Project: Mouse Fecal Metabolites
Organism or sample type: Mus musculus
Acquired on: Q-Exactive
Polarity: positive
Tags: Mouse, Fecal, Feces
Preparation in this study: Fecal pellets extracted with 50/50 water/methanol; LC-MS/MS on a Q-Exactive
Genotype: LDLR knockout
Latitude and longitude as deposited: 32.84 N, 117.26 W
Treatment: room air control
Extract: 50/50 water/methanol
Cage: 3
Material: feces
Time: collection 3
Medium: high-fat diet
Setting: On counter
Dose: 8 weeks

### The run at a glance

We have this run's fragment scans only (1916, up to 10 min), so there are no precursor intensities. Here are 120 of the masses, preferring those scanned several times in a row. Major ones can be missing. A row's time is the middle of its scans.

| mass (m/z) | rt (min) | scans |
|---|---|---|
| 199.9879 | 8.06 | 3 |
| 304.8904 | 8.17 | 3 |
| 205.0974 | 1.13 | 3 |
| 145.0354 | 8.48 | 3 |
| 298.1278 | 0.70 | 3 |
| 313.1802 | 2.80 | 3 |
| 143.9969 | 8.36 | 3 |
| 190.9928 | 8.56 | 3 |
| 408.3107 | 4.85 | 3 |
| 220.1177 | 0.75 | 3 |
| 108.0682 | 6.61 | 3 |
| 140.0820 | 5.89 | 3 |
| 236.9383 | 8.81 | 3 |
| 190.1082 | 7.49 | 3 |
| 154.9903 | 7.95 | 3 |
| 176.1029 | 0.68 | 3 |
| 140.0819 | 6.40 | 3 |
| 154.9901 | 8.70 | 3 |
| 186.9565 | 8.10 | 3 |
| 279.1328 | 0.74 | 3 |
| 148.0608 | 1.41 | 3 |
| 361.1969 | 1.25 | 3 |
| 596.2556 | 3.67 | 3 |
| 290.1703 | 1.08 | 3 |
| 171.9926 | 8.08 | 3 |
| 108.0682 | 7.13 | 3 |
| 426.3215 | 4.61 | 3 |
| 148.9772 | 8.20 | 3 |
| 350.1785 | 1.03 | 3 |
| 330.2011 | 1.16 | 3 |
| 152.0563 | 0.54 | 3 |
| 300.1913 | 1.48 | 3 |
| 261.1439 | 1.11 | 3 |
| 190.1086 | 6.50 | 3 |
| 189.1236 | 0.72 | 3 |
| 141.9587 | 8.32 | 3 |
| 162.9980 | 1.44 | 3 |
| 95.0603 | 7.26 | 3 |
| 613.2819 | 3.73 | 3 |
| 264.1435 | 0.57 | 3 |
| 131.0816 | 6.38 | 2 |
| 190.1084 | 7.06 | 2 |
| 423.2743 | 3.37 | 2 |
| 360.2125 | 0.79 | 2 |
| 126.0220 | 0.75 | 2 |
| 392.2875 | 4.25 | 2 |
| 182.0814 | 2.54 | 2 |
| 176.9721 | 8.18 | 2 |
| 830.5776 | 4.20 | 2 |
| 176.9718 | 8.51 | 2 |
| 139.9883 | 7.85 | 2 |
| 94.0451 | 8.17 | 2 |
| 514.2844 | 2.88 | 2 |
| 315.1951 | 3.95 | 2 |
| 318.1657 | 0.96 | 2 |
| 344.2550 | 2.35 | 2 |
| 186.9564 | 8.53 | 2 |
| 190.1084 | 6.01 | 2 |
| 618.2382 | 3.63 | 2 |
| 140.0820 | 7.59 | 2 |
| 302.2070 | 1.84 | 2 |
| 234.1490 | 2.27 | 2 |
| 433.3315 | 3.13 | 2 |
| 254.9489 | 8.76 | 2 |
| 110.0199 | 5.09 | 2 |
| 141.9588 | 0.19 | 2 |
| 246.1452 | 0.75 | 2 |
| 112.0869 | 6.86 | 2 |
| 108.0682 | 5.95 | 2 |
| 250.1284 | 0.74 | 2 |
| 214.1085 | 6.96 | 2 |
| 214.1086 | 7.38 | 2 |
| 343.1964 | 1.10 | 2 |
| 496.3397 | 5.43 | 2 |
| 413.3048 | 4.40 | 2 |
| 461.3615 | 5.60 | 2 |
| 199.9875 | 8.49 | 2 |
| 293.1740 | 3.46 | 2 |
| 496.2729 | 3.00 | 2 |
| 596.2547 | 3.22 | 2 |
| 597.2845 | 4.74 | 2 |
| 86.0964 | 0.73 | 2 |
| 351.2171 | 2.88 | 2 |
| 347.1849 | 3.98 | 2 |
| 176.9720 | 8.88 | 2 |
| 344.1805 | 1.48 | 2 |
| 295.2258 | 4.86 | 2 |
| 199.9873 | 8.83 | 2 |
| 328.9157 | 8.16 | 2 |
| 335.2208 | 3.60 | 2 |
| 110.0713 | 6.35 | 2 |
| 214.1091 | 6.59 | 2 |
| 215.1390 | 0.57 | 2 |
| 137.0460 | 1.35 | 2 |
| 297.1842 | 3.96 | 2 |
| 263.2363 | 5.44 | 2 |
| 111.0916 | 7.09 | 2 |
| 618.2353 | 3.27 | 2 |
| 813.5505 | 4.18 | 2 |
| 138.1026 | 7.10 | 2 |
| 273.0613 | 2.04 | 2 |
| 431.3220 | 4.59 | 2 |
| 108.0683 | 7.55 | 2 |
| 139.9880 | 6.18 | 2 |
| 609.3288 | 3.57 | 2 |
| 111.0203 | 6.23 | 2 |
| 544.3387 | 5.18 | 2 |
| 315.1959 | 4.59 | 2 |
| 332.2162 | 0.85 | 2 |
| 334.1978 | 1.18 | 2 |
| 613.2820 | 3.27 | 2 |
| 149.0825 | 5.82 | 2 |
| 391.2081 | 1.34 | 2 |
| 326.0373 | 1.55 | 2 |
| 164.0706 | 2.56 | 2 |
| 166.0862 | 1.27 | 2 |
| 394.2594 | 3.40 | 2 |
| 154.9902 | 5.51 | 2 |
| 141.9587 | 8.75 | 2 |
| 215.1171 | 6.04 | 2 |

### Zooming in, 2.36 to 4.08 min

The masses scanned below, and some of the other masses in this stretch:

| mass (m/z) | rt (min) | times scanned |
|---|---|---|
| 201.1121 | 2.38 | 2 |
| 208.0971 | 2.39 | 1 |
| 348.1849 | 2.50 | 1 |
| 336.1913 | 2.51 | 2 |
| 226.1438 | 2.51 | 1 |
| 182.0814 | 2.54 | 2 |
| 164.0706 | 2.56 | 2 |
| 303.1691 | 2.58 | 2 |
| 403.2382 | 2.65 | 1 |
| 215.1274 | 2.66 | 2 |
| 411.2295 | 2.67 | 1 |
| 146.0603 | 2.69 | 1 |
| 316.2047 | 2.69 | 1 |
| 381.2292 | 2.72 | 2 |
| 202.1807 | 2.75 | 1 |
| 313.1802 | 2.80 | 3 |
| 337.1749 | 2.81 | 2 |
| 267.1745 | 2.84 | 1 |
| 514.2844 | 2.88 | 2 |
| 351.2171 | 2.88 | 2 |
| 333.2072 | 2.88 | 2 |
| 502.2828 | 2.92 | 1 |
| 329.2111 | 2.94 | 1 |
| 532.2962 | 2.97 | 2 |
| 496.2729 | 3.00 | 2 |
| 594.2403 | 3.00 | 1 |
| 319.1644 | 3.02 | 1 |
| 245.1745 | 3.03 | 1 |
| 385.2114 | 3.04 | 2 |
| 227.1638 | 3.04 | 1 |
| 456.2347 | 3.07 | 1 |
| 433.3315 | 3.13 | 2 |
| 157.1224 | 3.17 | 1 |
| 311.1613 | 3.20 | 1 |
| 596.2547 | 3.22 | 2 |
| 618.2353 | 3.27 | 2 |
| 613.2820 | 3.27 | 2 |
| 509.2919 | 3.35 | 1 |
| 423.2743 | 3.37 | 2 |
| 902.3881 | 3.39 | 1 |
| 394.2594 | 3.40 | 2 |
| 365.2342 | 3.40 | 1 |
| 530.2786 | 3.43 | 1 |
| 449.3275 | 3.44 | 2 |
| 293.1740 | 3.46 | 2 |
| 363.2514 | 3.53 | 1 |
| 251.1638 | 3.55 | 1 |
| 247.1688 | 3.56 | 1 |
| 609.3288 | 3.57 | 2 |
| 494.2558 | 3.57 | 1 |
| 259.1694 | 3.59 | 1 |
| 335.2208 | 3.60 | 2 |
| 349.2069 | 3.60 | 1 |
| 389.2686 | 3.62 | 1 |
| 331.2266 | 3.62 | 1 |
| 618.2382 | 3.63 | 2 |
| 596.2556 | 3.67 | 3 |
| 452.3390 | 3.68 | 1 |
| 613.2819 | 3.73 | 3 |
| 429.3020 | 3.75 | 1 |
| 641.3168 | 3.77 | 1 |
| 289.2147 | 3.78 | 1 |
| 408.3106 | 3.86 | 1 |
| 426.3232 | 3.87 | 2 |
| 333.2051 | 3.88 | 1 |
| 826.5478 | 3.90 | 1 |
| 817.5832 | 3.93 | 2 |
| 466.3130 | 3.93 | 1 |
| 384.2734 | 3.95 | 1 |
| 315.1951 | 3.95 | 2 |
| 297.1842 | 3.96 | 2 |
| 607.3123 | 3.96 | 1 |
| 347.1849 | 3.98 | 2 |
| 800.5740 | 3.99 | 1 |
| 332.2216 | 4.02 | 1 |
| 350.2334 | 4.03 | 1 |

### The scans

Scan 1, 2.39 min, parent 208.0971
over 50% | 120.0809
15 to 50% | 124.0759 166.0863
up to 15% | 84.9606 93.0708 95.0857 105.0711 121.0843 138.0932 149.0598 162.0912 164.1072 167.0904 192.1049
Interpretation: Tentatively N-acetylphenylalanine, CC(=O)NC(Cc1ccccc1)C(=O)O (C11H13NO3, [M+H]+).
Structure candidates for C11H13NO3 [M+H]+, most likely first:
  N-acetylphenylalanine, CC(=O)NC(Cc1ccccc1)C(=O)O: 63%
  not listed: 37%
Peak assignments:
  95.0857 C7H11+ loss of C4H3NO3
  120.0809 C8H10N+ loss of C3H4O3
  124.0759 C7H10NO+ loss of C4H4O2
  149.0598 C9H9O2+ loss of C2H5NO
  162.0912 C10H12NO+ loss of CH2O2
  164.1072 C10H14NO+ loss of CO2
  166.0863 C9H12NO2+ loss of C2H2O

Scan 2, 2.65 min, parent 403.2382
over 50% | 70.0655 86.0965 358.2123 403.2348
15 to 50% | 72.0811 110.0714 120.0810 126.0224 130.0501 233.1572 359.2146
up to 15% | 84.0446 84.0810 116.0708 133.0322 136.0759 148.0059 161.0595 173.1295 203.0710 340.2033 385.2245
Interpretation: Fragments with one fitting formula: 130.0501 C5H8NO3+, 120.0810 C8H10N+, 116.0708 C5H10NO2+, 86.0965 C5H12N+, 84.0810 C5H10N+, 84.0446 C4H6NO+, 72.0811 C4H10N+, 70.0655 C4H8N+.

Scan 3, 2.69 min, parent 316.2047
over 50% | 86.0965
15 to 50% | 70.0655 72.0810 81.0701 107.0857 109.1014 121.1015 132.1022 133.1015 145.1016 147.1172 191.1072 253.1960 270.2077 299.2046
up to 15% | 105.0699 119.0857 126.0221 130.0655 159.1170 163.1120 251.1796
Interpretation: Fragments with one fitting formula: 159.1170 C12H15+, 147.1172 C11H15+, 145.1016 C11H13+, 133.1015 C10H13+, 130.0655 C9H8N+, 121.1015 C9H13+, 119.0857 C9H11+, 109.1014 C8H13+, 107.0857 C8H11+, 105.0699 C8H9+, 86.0965 C5H12N+, 81.0701 C6H9+, 72.0810 C4H10N+, 70.0655 C4H8N+. Candidate ion formulas, none certain: C16H31NO3P+ 0.24; C15H30N3O2S+ 0.10.

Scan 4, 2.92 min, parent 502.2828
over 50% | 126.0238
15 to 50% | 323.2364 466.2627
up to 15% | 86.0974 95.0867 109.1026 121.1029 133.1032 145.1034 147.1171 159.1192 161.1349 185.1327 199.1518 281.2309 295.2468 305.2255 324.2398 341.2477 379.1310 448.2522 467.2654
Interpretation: Ion C25H44NO7S+, likely [M+H]+ of C25H43NO7S; structure open. Some main peaks are unassigned, so the spectrum may be mixed.

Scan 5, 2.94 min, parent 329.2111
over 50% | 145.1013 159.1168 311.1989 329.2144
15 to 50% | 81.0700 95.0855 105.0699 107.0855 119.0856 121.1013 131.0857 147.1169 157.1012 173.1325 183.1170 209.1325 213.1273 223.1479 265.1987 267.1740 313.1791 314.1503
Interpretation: The ion is C21H29O3+.
Peak assignments:
  81.0700 C6H9+
  95.0855 C7H11+
  105.0699 C8H9+
  107.0855 C8H11+
  119.0856 C9H11+
  121.1013 C9H13+
  131.0857 C10H11+ loss of C11H18O3
  145.1013 C11H13+ loss of C10H16O3
  147.1169 C11H15+ loss of C10H14O3
  157.1012 C12H13+ loss of C9H16O3
  159.1168 C12H15+ loss of C9H14O3
  173.1325 C13H17+ loss of C8H12O3
  183.1170 C14H15+ loss of C7H14O3
  209.1325 C16H17+ loss of C5H12O3
  213.1273 C15H17O+ loss of C6H12O2
  223.1479 C17H19+ loss of C4H10O3
  267.1740 C19H23O+ loss of C2H6O2
  311.1989 C21H27O2+ loss of H2O
  313.1791 C20H25O3+ loss of CH4
  329.2144 C21H29O3+ precursor

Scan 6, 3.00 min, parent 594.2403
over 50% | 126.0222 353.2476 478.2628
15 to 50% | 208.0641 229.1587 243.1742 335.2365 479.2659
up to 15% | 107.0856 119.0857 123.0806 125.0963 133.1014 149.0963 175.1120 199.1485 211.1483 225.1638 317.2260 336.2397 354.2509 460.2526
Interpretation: Ion C26H44NO10S2+, likely [M+H]+ of C26H43NO10S2; structure open. Likely class: Steroids and steroid derivatives.
Structure candidates for C26H43NO10S2 [M+H]+, most likely first:
  CC(CCC(=O)NCCS(=O)(=O)O)C1CCC2C3C(OS(=O)(=O)O)CC4CC(=O)CCC4(C)C3CC(O)C12C (in silico): 8%
  CC(CCC(=O)NCCS(=O)(=O)O)C1CCC2C3C(O)C=C4CC(OS(=O)(=O)O)CCC4(C)C3CC(O)C12C: 7%
  CC(CCC(=O)NCCS(=O)(=O)O)C1CCC2C3C(O)CC4CC(=O)CCC4(C)C3CC(OS(=O)(=O)O)C12C (in silico): 6%
  not listed: 79%
Peak assignments:
  107.0856 C8H11+
  119.0857 C9H11+
  123.0806 C8H11O+
  125.0963 C8H13O+
  126.0222 C2H8NO3S+
  133.1014 C10H13+
  149.0963 C10H13O+
  175.1120 C12H15O+
  199.1485 C15H19+
  208.0641 C7H14NO4S+
  211.1483 C16H19+
  225.1638 C17H21+
  229.1587 C16H21O+
  243.1742 C17H23O+
  317.2260 C24H29+
  335.2365 C24H31O+
  353.2476 C24H33O2+

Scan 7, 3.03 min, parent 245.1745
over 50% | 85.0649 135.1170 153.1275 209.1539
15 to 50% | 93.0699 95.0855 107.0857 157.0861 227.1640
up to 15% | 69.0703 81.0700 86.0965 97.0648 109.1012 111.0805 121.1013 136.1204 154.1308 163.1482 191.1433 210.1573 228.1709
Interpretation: Ion C13H25O4+, likely [M+H]+ of C13H24O4; structure open.
Structure candidates for C13H24O4 [M+H]+, most likely first:
  Brassylic acid, O=C(O)CCCCCCCCCCCC(=O)O: 7%
  Trihomononactic acid, CCCC(O)C(C)C1CCC(C(C)C(=O)O)O1: 4%
  not listed: 89%
Peak assignments:
  69.0703 C5H9+ loss of C8H16O4
  81.0700 C6H9+ loss of C7H16O4
  85.0649 C5H9O+ loss of C8H16O3
  93.0699 C7H9+
  95.0855 C7H11+ loss of C6H14O4
  97.0648 C6H9O+ loss of C7H16O3
  107.0857 C8H11+
  109.1012 C8H13+ loss of C5H12O4
  111.0805 C7H11O+ loss of C6H14O3
  121.1013 C9H13+
  135.1170 C10H15+
  153.1275 C10H17O+ loss of C3H8O3
  157.0861 C8H13O3+ loss of C5H12O
  163.1482 C12H19+
  191.1433 C13H19O+ loss of 3 H2O
  209.1539 C13H21O2+ loss of 2 H2O
  227.1640 C13H23O3+ loss of H2O

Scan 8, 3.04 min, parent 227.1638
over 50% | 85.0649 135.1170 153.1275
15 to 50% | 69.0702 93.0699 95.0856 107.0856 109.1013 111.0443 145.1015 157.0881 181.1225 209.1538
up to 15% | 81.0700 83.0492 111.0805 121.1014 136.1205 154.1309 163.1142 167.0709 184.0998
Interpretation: Appears at about the same time as scan 7, and the two masses fit one molecule, C13H24O4, as [M+H]+ there and [M+H-H2O]+ here. The ion is then C13H23O3+.
Peak assignments:
  69.0702 C5H9+ loss of C8H14O3
  81.0700 C6H9+ loss of C7H14O3
  83.0492 C5H7O+ loss of C8H16O2
  85.0649 C5H9O+ loss of C8H14O2
  93.0699 C7H9+ loss of C6H14O3
  95.0856 C7H11+ loss of C6H12O3
  107.0856 C8H11+ loss of C5H12O3
  109.1013 C8H13+ loss of C5H10O3
  111.0443 C6H7O2+ loss of C7H16O
  111.0805 C7H11O+ loss of C6H12O2
  121.1014 C9H13+ loss of C4H10O3
  135.1170 C10H15+ loss of C3H8O3
  145.1015 C11H13+
  153.1275 C10H17O+ loss of C3H6O2
  181.1225 C11H17O2+ loss of C2H6O
  209.1538 C13H21O2+ loss of H2O

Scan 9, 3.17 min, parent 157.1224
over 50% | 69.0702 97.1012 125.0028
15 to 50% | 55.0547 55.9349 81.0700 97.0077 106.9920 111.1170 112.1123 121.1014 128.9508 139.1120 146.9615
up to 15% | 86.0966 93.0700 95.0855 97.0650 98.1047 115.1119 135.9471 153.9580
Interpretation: Ion C9H17O2+, likely [M+H]+ of C9H16O2; structure open.
Structure candidates for C9H16O2 [M+H]+, most likely first:
  Delta-nonalactone, CCCCC1CCCC(=O)O1: 47%
  3-Methyl-4-octanolide, CCCCC1OC(=O)CC1C: 8%
  -Nonanolactone, CCCCCC1CCC(=O)O1: 6%
  5-butyl-3-methyloxolan-2-one, CCCCC1CC(C)C(=O)O1: 4%
  7-propyloxepan-2-one, CCCC1CCCCC(=O)O1: 4%
  not listed: 31%
Peak assignments:
  55.0547 C4H7+ loss of C5H10O2
  69.0702 C5H9+ loss of C4H8O2
  81.0700 C6H9+ loss of C3H8O2
  93.0700 C7H9+
  95.0855 C7H11+ loss of C2H6O2
  97.0650 C6H9O+ loss of C3H8O
  97.1012 C7H13+ loss of C2H4O2
  111.1170 C8H15+ loss of CH2O2
  115.1119 C7H15O+ loss of C2H2O
  121.1014 C9H13+ loss of 2 H2O
  139.1120 C9H15O+ loss of H2O

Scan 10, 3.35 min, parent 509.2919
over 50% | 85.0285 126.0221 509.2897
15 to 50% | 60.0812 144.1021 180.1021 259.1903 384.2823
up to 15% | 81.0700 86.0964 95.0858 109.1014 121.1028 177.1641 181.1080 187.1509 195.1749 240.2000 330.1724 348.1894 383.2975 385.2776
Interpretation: Ion C23H45N2O8S+, likely [M+H]+ of C23H44N2O8S; structure open.
Structure candidates for C23H44N2O8S [M+H]+, most likely first:
  C[N+](C)(C)CC(CC(=O)[O-])OC(=O)CCCCCCCCCCCCC(=O)NCCS(=O)(=O)O (in silico): 21%
  not listed: 79%
Peak assignments:
  60.0812 C3H10N+
  81.0700 C6H9+
  85.0285 C4H5O2+
  86.0964 C5H12N+
  95.0858 C7H11+
  109.1014 C8H13+
  126.0221 C2H8NO3S+
  144.1021 C7H14NO2+
  177.1641 C13H21+
  180.1021 C10H14NO2+
  187.1509 C11H23S+
  195.1749 C13H23O+
  259.1903 C14H27O4+
  330.1724 C16H28NO4S+ loss of C7H17NO4
  385.2776 C22H41O3S+ loss of CH4N2O5
  509.2897 C23H45N2O8S+ precursor

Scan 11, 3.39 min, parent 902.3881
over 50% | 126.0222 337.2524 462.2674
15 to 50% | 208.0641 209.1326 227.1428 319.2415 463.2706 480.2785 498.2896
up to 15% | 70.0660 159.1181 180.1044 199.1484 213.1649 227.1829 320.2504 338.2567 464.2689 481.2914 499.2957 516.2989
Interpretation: Fragments with one fitting formula: 70.0660 C4H8N+.

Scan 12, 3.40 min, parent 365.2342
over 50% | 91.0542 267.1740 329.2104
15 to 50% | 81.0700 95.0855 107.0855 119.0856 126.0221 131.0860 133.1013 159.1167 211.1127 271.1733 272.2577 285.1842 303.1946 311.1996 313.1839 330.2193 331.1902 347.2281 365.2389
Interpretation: Tentative composition C21H33O5+.
Structure candidates for C21H32O5 [M+H]+, most likely first:
  3a,11b,21-Trihydroxy-20-oxo-5b-pregnan-18-al, CC12CCC(O)CC1CCC1C2C(O)CC2(C=O)C(C(=O)CO)CCC12: 7%
  Tetrahydrocortisone, CC12CCC(O)CC1CCC1C2C(=O)CC2(C)C1CCC2(O)C(=O)CO: 6%
  not listed: 87%
Peak assignments:
  81.0700 C6H9+
  91.0542 C7H7+
  95.0855 C7H11+
  107.0855 C8H11+
  119.0856 C9H11+
  131.0860 C10H11+
  133.1013 C10H13+
  159.1167 C12H15+
  267.1740 C19H23O+
  285.1842 C19H25O2+
  303.1946 C19H27O3+ loss of C2H6O2
  311.1996 C21H27O2+ loss of 3 H2O
  329.2104 C21H29O3+ loss of 2 H2O
  330.2193 C21H30O3+•
  331.1902 C20H27O4+

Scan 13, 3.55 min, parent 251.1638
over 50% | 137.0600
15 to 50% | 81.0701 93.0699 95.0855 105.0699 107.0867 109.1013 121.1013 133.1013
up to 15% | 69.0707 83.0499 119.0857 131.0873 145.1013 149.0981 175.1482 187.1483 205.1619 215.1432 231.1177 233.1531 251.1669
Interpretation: Ion C15H23O3+, likely [M+H]+ of C15H22O3; structure open.
Peak assignments:
  69.0707 C5H9+ loss of C10H14O3
  81.0701 C6H9+ loss of C9H14O3
  83.0499 C5H7O+ loss of C10H16O2
  93.0699 C7H9+ loss of C8H14O3
  95.0855 C7H11+ loss of C8H12O3
  105.0699 C8H9+ loss of C7H14O3
  107.0867 C8H11+ loss of C7H12O3
  109.1013 C8H13+ loss of C7H10O3
  119.0857 C9H11+ loss of C6H12O3
  121.1013 C9H13+ loss of C6H10O3
  133.1013 C10H13+ loss of C5H10O3
  137.0600 C8H9O2+ loss of C7H14O
  145.1013 C11H13+ loss of C4H10O3
  175.1482 C13H19+ loss of C2H4O3
  187.1483 C14H19+ loss of CH2O2 + H2O
  215.1432 C15H19O+ loss of 2 H2O
  233.1531 C15H21O2+ loss of H2O
  251.1669 C15H23O3+ precursor

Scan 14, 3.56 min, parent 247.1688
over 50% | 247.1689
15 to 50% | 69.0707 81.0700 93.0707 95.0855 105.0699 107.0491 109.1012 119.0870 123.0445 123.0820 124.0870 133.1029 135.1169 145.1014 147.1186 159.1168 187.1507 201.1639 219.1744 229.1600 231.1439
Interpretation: The ion is C16H23O2+.
Peak assignments:
  69.0707 C5H9+ loss of C11H14O2
  81.0700 C6H9+ loss of C10H14O2
  93.0707 C7H9+ loss of C9H14O2
  95.0855 C7H11+ loss of C9H12O2
  105.0699 C8H9+ loss of C8H14O2
  107.0491 C7H7O+ loss of C9H16O
  109.1012 C8H13+ loss of C8H10O2
  123.0445 C7H7O2+ loss of C9H16
  135.1169 C10H15+ loss of C6H8O2
  145.1014 C11H13+ loss of C5H10O2
  159.1168 C12H15+ loss of C4H8O2
  201.1639 C15H21+ loss of CH2O2
  219.1744 C15H23O+ loss of CO
  229.1600 C16H21O+ loss of H2O
  247.1689 C16H23O2+ precursor

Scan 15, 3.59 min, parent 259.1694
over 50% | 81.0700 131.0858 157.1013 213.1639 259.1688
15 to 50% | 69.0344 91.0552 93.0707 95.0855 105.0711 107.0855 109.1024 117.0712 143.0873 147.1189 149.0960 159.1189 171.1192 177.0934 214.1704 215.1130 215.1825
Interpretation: The ion is C17H23O2+.
Structure candidates for C17H22O2 [M+H]+, most likely first:
  CC1(C(=O)O)CCCC2(C)c3ccccc3CCC12: 14%
  not listed: 86%
Peak assignments:
  69.0344 C4H5O+ loss of C13H18O
  81.0700 C6H9+ loss of C11H14O2
  91.0552 C7H7+ loss of C10H16O2
  93.0707 C7H9+ loss of C10H14O2
  95.0855 C7H11+ loss of C10H12O2
  105.0711 C8H9+ loss of C9H14O2
  107.0855 C8H11+ loss of C9H12O2
  131.0858 C10H11+ loss of C7H12O2
  149.0960 C10H13O+ loss of C7H10O
  157.1013 C12H13+ loss of C5H10O2
  213.1639 C16H21+ loss of CH2O2
  214.1704 C16H22+•
  259.1688 C17H23O2+ precursor

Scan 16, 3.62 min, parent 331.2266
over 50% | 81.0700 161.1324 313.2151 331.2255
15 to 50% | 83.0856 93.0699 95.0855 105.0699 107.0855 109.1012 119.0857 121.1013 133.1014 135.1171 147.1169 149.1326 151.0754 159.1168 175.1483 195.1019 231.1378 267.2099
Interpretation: The ion is C21H31O3+.
Peak assignments:
  81.0700 C6H9+
  83.0856 C6H11+
  93.0699 C7H9+
  95.0855 C7H11+
  105.0699 C8H9+
  107.0855 C8H11+
  109.1012 C8H13+
  119.0857 C9H11+
  121.1013 C9H13+
  133.1014 C10H13+ loss of C11H18O3
  135.1171 C10H15+ loss of C11H16O3
  147.1169 C11H15+ loss of C10H16O3
  149.1326 C11H17+ loss of C10H14O3
  151.0754 C9H11O2+ loss of C12H20O
  159.1168 C12H15+ loss of C9H16O3
  161.1324 C12H17+ loss of C9H14O3
  175.1483 C13H19+ loss of C8H12O3
  195.1019 C11H15O3+ loss of C10H16
  231.1378 C15H19O2+ loss of C6H12O
  267.2099 C20H27+ loss of CH2O2 + H2O
  313.2151 C21H29O2+ loss of H2O
  331.2255 C21H31O3+ precursor

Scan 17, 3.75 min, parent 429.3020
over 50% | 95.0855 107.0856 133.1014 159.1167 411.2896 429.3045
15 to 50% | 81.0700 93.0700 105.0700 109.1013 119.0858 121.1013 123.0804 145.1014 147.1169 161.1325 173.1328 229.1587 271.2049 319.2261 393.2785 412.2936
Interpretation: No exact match. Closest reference: 3-Dehydrocholic acid, CC(CCC(=O)O)C1CCC2C3C(O)CC4CC(=O)CCC4(C)C3CC(O)C12C ([M+H-2H2O]+ 371.2581), shifted by +58.0419 (+C3H6O). Ion formula C27H41O4+. The link is tentative.
Peak assignments:
  95.0855 C7H11+
  105.0700 C8H9+
  107.0856 C8H11+
  109.1013 C8H13+
  119.0858 C9H11+
  121.1013 C9H13+
  123.0804 C8H11O+
  133.1014 C10H13+
  145.1014 C11H13+
  147.1169 C11H15+
  159.1167 C12H15+
  161.1325 C12H17+
  173.1328 C13H17+
  229.1587 C16H21O+
  271.2049 C19H27O+ loss of C8H14O3
  319.2261 C20H31O3+ loss of C7H10O
  393.2785 C27H37O2+ loss of 2 H2O
  411.2896 C27H39O3+ loss of H2O
  429.3045 C27H41O4+ precursor

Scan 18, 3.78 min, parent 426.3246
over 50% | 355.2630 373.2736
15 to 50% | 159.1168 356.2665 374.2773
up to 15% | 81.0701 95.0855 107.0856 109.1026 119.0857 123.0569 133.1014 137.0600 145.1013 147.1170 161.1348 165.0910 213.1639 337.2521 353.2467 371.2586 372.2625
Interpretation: cholic acid, CC(CCC(=O)O)C1CCC2C3C(O)CC4CC(O)CCC4(C)C3CC(O)C12C or a close isomer (C24H40O5, [M+NH4]+).
Structure candidates for C24H40O5 [M+NH4]+, most likely first:
  cholic acid, CC(CCC(=O)O)C1CCC2C3C(O)CC4CC(O)CCC4(C)C3CC(O)C12C: 44%
  Muricholic acid, CC(CCC(=O)O)C1CCC2C3C(O)C(O)C4CC(O)CCC4(C)C3CCC12C: 10%
  CC(CCC(=O)O)C1C(O)CC2C3C(O)CC4CCCCC4(C)C3CC(O)C21C: 7%
  CC(CCC(=O)O)C1CC(O)C2C3CCC4CC(O)CCC4(C)C3C(O)CC12C: 5%
  1,3,12-Trihydroxycholan-24-oic acid, CC(CCC(=O)O)C1CCC2C3CCC4CC(O)CC(O)C4(C)C3CC(O)C12C: 4%
  not listed: 30%
Peak assignments:
  81.0701 C6H9+
  95.0855 C7H11+
  107.0856 C8H11+
  119.0857 C9H11+
  133.1014 C10H13+
  137.0600 C8H9O2+
  145.1013 C11H13+
  147.1170 C11H15+
  159.1168 C12H15+
  165.0910 C10H13O2+
  213.1639 C16H21+
  337.2521 C24H33O+
  355.2630 C24H35O2+
  373.2736 C24H37O3+ loss of 2 H2O + NH3

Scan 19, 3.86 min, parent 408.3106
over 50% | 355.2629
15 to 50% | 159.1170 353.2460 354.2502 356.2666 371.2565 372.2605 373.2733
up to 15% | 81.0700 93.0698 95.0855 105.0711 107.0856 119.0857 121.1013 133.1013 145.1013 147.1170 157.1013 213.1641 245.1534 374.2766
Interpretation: Ion C24H42NO4+, likely [M+NH4]+ of C24H38O4; structure open.
Structure candidates for C24H38O4 [M+NH4]+, most likely first:
  Apocholic acid, CC(CCC(=O)O)C1CCC2=C3CCC4CC(O)CCC4(C)C3CC(O)C21C: 27%
  7alpha-hydroxy-3-oxo-5beta-cholan-24-oate, CC(CCC(=O)O)C1CCC2C3C(O)CC4CC(=O)CCC4(C)C3CCC12C: 16%
  not listed: 57%
Peak assignments:
  81.0700 C6H9+
  93.0698 C7H9+
  95.0855 C7H11+
  107.0856 C8H11+
  119.0857 C9H11+
  121.1013 C9H13+
  133.1013 C10H13+
  145.1013 C11H13+
  147.1170 C11H15+
  157.1013 C12H13+
  159.1170 C12H15+
  213.1641 C16H21+
  355.2629 C24H35O2+ loss of 2 H2O + NH3
  373.2733 C24H37O3+ loss of H2O + NH3

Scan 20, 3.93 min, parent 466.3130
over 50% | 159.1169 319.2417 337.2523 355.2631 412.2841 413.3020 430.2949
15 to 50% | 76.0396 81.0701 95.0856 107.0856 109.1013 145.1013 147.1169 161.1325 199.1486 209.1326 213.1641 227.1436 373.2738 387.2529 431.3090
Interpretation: [M+H]+ of C26H43NO6. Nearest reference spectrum glycocholic acid, OC1CCC2(C)C(C1)CC(O)C1C2CC(O)C2(C)C(C(C)CCC(O)=NCC(=O)O)CCC12; the fit is partial, so an isomer is as likely.
Peak assignments:
  76.0396 C2H6NO2+
  81.0701 C6H9+
  95.0856 C7H11+
  107.0856 C8H11+
  109.1013 C8H13+
  145.1013 C11H13+
  147.1169 C11H15+
  159.1169 C12H15+
  161.1325 C12H17+
  199.1486 C15H19+
  209.1326 C16H17+
  213.1641 C16H21+
  227.1436 C16H19O+
  319.2417 C24H31+
  337.2523 C24H33O+
  355.2631 C24H35O2+
  412.2841 C26H38NO3+ loss of 3 H2O
  430.2949 C26H40NO4+ loss of 2 H2O

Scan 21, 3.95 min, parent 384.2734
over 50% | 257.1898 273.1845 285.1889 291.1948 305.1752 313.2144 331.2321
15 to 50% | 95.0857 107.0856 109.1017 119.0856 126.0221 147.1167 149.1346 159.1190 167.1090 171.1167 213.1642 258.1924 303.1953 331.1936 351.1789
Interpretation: Ion C21H38NO5+, likely [M+NH4]+ of C21H34O5; structure open.

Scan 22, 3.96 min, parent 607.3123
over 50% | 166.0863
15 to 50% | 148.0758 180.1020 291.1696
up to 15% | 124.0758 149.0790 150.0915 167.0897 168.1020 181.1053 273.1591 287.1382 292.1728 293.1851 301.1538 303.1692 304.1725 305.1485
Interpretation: The ion is C33H43N4O7+.
Peak assignments:
  148.0758 C9H10NO+
  166.0863 C9H12NO2+
  168.1020 C9H14NO2+
  180.1020 C10H14NO2+
  273.1591 C16H21N2O2+
  287.1382 C16H19N2O3+
  291.1696 C16H23N2O3+
  293.1851 C16H25N2O3+
  301.1538 C17H21N2O3+
  303.1692 C17H23N2O3+
  305.1485 C16H21N2O4+

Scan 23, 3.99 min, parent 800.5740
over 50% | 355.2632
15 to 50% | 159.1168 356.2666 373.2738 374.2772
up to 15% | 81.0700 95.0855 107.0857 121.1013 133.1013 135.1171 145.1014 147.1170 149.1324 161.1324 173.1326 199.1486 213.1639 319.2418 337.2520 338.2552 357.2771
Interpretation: Fragments with one fitting formula: 173.1326 C13H17+, 161.1324 C12H17+, 159.1168 C12H15+, 149.1324 C11H17+, 147.1170 C11H15+, 145.1014 C11H13+, 135.1171 C10H15+, 133.1013 C10H13+, 121.1013 C9H13+, 107.0857 C8H11+, 95.0855 C7H11+, 81.0700 C6H9+.

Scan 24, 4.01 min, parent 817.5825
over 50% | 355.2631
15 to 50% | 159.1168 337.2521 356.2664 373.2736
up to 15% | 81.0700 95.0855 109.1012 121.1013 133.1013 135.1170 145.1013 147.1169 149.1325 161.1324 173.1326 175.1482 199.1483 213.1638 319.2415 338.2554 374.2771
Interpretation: This mass peaks at the same time as that of scan 18, and the two masses fit one molecule, C24H40O5, as [M+NH4]+ there and [2M+H]+ here. That would make the ion C48H81O10+.
Peak assignments:
  81.0700 C6H9+
  95.0855 C7H11+
  109.1012 C8H13+
  121.1013 C9H13+
  133.1013 C10H13+
  135.1170 C10H15+
  145.1013 C11H13+
  147.1169 C11H15+
  149.1325 C11H17+
  159.1168 C12H15+
  161.1324 C12H17+
  173.1326 C13H17+
  175.1482 C13H19+
  199.1483 C15H19+
  213.1638 C16H21+
  319.2415 C24H31+
  337.2521 C24H33O+
  355.2631 C24H35O2+
  373.2736 C24H37O3+

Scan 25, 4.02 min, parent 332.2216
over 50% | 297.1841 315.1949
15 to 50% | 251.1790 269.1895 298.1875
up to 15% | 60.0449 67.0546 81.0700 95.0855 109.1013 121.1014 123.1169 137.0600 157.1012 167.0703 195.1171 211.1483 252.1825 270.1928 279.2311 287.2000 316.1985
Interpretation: Ion C20H30NO3+, likely [M+NH4]+ of C20H26O3; structure open.
Peak assignments:
  67.0546 C5H7+
  81.0700 C6H9+
  95.0855 C7H11+
  109.1013 C8H13+
  121.1014 C9H13+
  123.1169 C9H15+
  137.0600 C8H9O2+ loss of C12H21NO
  157.1012 C12H13+ loss of C8H17NO3
  167.0703 C9H11O3+ loss of C11H19N
  211.1483 C16H19+ loss of C4H11NO3
  251.1790 C19H23+
  269.1895 C19H25O+ loss of CH5NO2
  287.2000 C19H27O2+ loss of CH3NO
  297.1841 C20H25O2+ loss of H2O + NH3
  315.1949 C20H27O3+ loss of NH3

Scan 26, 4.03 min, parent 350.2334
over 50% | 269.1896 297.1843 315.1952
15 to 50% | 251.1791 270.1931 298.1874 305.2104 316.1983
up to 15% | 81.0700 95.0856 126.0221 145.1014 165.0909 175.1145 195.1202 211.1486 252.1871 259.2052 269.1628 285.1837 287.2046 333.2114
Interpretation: Tentatively CC(C)(O)c1ccc2c(c1)C(O)CC1C(C)(C(=O)O)CCCC21C or a related isomer (C20H28O4, [M+NH4]+).
Structure candidates for C20H28O4 [M+NH4]+, most likely first:
  CC(C)(O)c1ccc2c(c1)C(O)CC1C(C)(C(=O)O)CCCC21C: 27%
  CC(CO)c1ccc2c(c1)C(O)CC1C(C)(C(=O)O)CCCC21C: 12%
  1beta,7beta-Dihydroxydehydroabietic acid, CC(C)c1ccc2c(c1)C(O)CC1C(C)(C(=O)O)CCC(O)C21C: 5%
  CC(C)(O)c1ccc2c(c1)CCC1C(C)(C(=O)O)CCC(O)C21C: 3%
  CC(O)(CO)c1ccc2c(c1)CCC1C(C)(C(=O)O)CCCC21C: 3%
  not listed: 50%
Peak assignments:
  81.0700 C6H9+
  95.0856 C7H11+
  145.1014 C11H13+
  165.0909 C10H13O2+ loss of C10H19NO2
  251.1791 C19H23+
  252.1871 C19H24+•
  259.2052 C18H27O+ loss of C2H5NO3
  269.1896 C19H25O+
  285.1837 C19H25O2+
  297.1843 C20H25O2+ loss of 2 H2O + NH3
  305.2104 C19H29O3+ loss of CH3NO
  315.1952 C20H27O3+ loss of H2O + NH3

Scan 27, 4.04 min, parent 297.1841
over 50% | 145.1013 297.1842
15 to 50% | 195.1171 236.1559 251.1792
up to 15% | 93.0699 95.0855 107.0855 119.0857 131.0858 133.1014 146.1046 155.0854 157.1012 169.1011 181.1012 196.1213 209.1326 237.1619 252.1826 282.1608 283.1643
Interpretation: Appears at about the same time as scan 26, and together they fit one molecule, C20H28O4, as [M+NH4]+ there and [M+H-2H2O]+ here. That would make the ion C20H25O2+.
Peak assignments:
  93.0699 C7H9+
  95.0855 C7H11+
  107.0855 C8H11+ loss of C12H14O2
  119.0857 C9H11+ loss of C11H14O2
  131.0858 C10H11+ loss of C10H14O2
  133.1014 C10H13+ loss of C10H12O2
  145.1013 C11H13+ loss of C9H12O2
  155.0854 C12H11+ loss of C8H14O2
  157.1012 C12H13+ loss of C8H12O2
  169.1011 C13H13+ loss of C7H12O2
  181.1012 C14H13+ loss of C6H12O2
  195.1171 C15H15+ loss of C5H10O2
  209.1326 C16H17+ loss of C4H8O2
  236.1559 C18H20+•
  251.1792 C19H23+ loss of CH2O2
  282.1608 C19H22O2+•
  297.1842 C20H25O2+ precursor

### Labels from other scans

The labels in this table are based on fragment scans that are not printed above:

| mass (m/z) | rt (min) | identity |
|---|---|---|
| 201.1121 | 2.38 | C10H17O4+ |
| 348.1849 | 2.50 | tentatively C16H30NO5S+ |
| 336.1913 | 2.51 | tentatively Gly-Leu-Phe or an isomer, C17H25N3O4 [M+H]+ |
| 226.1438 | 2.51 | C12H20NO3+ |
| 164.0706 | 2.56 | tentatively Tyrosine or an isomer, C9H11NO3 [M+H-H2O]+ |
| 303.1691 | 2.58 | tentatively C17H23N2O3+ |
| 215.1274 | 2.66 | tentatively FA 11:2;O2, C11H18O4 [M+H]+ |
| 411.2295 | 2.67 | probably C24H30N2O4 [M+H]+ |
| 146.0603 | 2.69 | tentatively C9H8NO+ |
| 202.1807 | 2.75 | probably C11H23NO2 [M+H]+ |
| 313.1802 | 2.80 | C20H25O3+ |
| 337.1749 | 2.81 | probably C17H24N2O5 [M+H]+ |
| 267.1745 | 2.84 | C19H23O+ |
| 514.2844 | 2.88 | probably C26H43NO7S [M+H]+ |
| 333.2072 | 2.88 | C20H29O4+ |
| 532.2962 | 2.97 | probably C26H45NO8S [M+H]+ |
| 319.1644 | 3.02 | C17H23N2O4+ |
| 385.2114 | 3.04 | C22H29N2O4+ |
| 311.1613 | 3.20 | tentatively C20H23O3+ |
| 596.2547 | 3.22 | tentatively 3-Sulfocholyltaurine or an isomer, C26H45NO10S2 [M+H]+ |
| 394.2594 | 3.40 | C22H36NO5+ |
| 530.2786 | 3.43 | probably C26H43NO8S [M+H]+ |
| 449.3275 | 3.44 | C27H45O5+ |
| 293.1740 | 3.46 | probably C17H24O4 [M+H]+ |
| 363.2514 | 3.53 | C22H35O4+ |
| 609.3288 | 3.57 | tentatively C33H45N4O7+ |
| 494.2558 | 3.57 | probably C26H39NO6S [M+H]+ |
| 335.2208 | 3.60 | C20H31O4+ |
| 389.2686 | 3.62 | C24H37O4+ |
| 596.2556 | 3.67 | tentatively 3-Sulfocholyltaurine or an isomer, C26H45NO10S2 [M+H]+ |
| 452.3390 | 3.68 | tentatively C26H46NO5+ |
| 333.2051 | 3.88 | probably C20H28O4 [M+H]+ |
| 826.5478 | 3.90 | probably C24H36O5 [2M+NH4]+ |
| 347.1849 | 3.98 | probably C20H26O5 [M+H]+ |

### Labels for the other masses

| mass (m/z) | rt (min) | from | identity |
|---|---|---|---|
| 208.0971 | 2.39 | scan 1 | tentatively N-acetylphenylalanine, C11H13NO3 [M+H]+ |
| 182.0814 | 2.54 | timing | probably [M+H]+ of the molecule that gives 164.0706 (tentatively Tyrosine or an isomer) |
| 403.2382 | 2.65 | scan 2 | unknown |
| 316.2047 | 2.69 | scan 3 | unknown |
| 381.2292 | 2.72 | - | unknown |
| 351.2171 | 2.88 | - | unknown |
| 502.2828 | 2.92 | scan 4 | probably C25H43NO7S [M+H]+ (the spectrum may be mixed) |
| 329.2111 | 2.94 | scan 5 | C21H29O3+ |
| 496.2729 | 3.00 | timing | probably [M+H-2H2O]+ of the molecule that gives 532.2962 (C26H45NO8S) |
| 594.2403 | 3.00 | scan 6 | probably C26H43NO10S2 [M+H]+ |
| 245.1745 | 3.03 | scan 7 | probably C13H24O4 [M+H]+ |
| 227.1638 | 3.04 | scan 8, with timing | probably [M+H-H2O]+ of the molecule that gives 245.1745 (C13H24O4) |
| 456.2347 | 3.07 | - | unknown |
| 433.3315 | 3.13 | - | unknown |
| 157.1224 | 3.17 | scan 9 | probably C9H16O2 [M+H]+ |
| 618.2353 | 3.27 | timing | probably [M+Na]+ of the molecule that gives 596.2547 (tentatively 3-Sulfocholyltaurine or an isomer) |
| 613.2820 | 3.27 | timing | probably [M+NH4]+ of the molecule that gives 596.2547 (tentatively 3-Sulfocholyltaurine or an isomer) |
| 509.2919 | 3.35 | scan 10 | probably C23H44N2O8S [M+H]+ |
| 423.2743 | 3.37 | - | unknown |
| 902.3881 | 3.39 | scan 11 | unknown |
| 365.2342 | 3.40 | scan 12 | tentatively C21H33O5+ |
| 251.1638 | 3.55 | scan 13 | probably C15H22O3 [M+H]+ |
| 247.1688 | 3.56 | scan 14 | C16H23O2+ |
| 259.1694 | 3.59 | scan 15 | C17H23O2+ |
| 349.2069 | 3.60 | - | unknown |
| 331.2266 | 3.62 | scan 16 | C21H31O3+ |
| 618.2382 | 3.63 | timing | probably [M+Na]+ of the molecule that gives 596.2556 (tentatively 3-Sulfocholyltaurine or an isomer) |
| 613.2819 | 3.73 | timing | probably [M+NH4]+ of the molecule that gives 596.2556 (tentatively 3-Sulfocholyltaurine or an isomer) |
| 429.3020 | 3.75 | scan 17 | C27H41O4+ |
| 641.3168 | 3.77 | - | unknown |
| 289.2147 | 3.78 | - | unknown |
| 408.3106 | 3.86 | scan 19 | probably C24H38O4 [M+NH4]+ |
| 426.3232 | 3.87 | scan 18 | cholic acid or an isomer, C24H40O5 [M+NH4]+ |
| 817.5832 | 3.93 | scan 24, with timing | probably [2M+H]+ of the molecule that gives 426.3232 (cholic acid or an isomer) |
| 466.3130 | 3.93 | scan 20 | tentatively glycocholic acid or an isomer, C26H43NO6 [M+H]+ |
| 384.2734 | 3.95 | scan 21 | probably C21H34O5 [M+NH4]+ |
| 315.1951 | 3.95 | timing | probably [M+H-H2O]+ of the molecule that gives 350.2334 (C20H28O4) |
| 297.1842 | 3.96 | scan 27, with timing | probably [M+H-2H2O]+ of the molecule that gives 350.2334 (C20H28O4) |
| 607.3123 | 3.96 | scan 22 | C33H43N4O7+ |
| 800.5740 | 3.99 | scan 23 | unknown |
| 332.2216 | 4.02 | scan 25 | probably C20H26O3 [M+NH4]+ |
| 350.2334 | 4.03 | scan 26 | tentatively CC(C)(O)c1ccc2c(c1)C(O)CC1C(C)(C(=O)O)CCCC21C or an isomer, C20H28O4 [M+NH4]+ |

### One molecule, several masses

- At 2.56 min, 2 masses probably come from one molecule, tentatively Tyrosine or an isomer (C9H11NO3): 164.0706 [M+H-H2O]+ and 182.0814 [M+H]+.
- At 2.97 min, 2 masses probably come from one molecule, C26H45NO8S: 532.2962 [M+H]+ and 496.2729 [M+H-2H2O]+.
- At 3.03 min, 2 masses probably come from one molecule, C13H24O4: 245.1745 [M+H]+ and 227.1638 [M+H-H2O]+.
- At 3.22 min, 3 masses probably come from one molecule, tentatively 3-Sulfocholyltaurine or an isomer (C26H45NO10S2): 596.2547 [M+H]+, 618.2353 [M+Na]+ and 613.2820 [M+NH4]+.
- At 3.67 min, 3 masses probably come from one molecule, tentatively 3-Sulfocholyltaurine or an isomer (C26H45NO10S2): 596.2556 [M+H]+, 618.2382 [M+Na]+ and 613.2819 [M+NH4]+.
- At 3.87 min, 2 masses probably come from one molecule, cholic acid or an isomer (C24H40O5): 426.3232 [M+NH4]+ and 817.5832 [2M+H]+.
- At 4.03 min, 3 masses probably come from one molecule, tentatively CC(C)(O)c1ccc2c(c1)C(O)CC1C(C)(C(=O)O)CCCC21C or an isomer (C20H28O4): 350.2334 [M+NH4]+, 315.1951 [M+H-H2O]+ and 297.1842 [M+H-2H2O]+.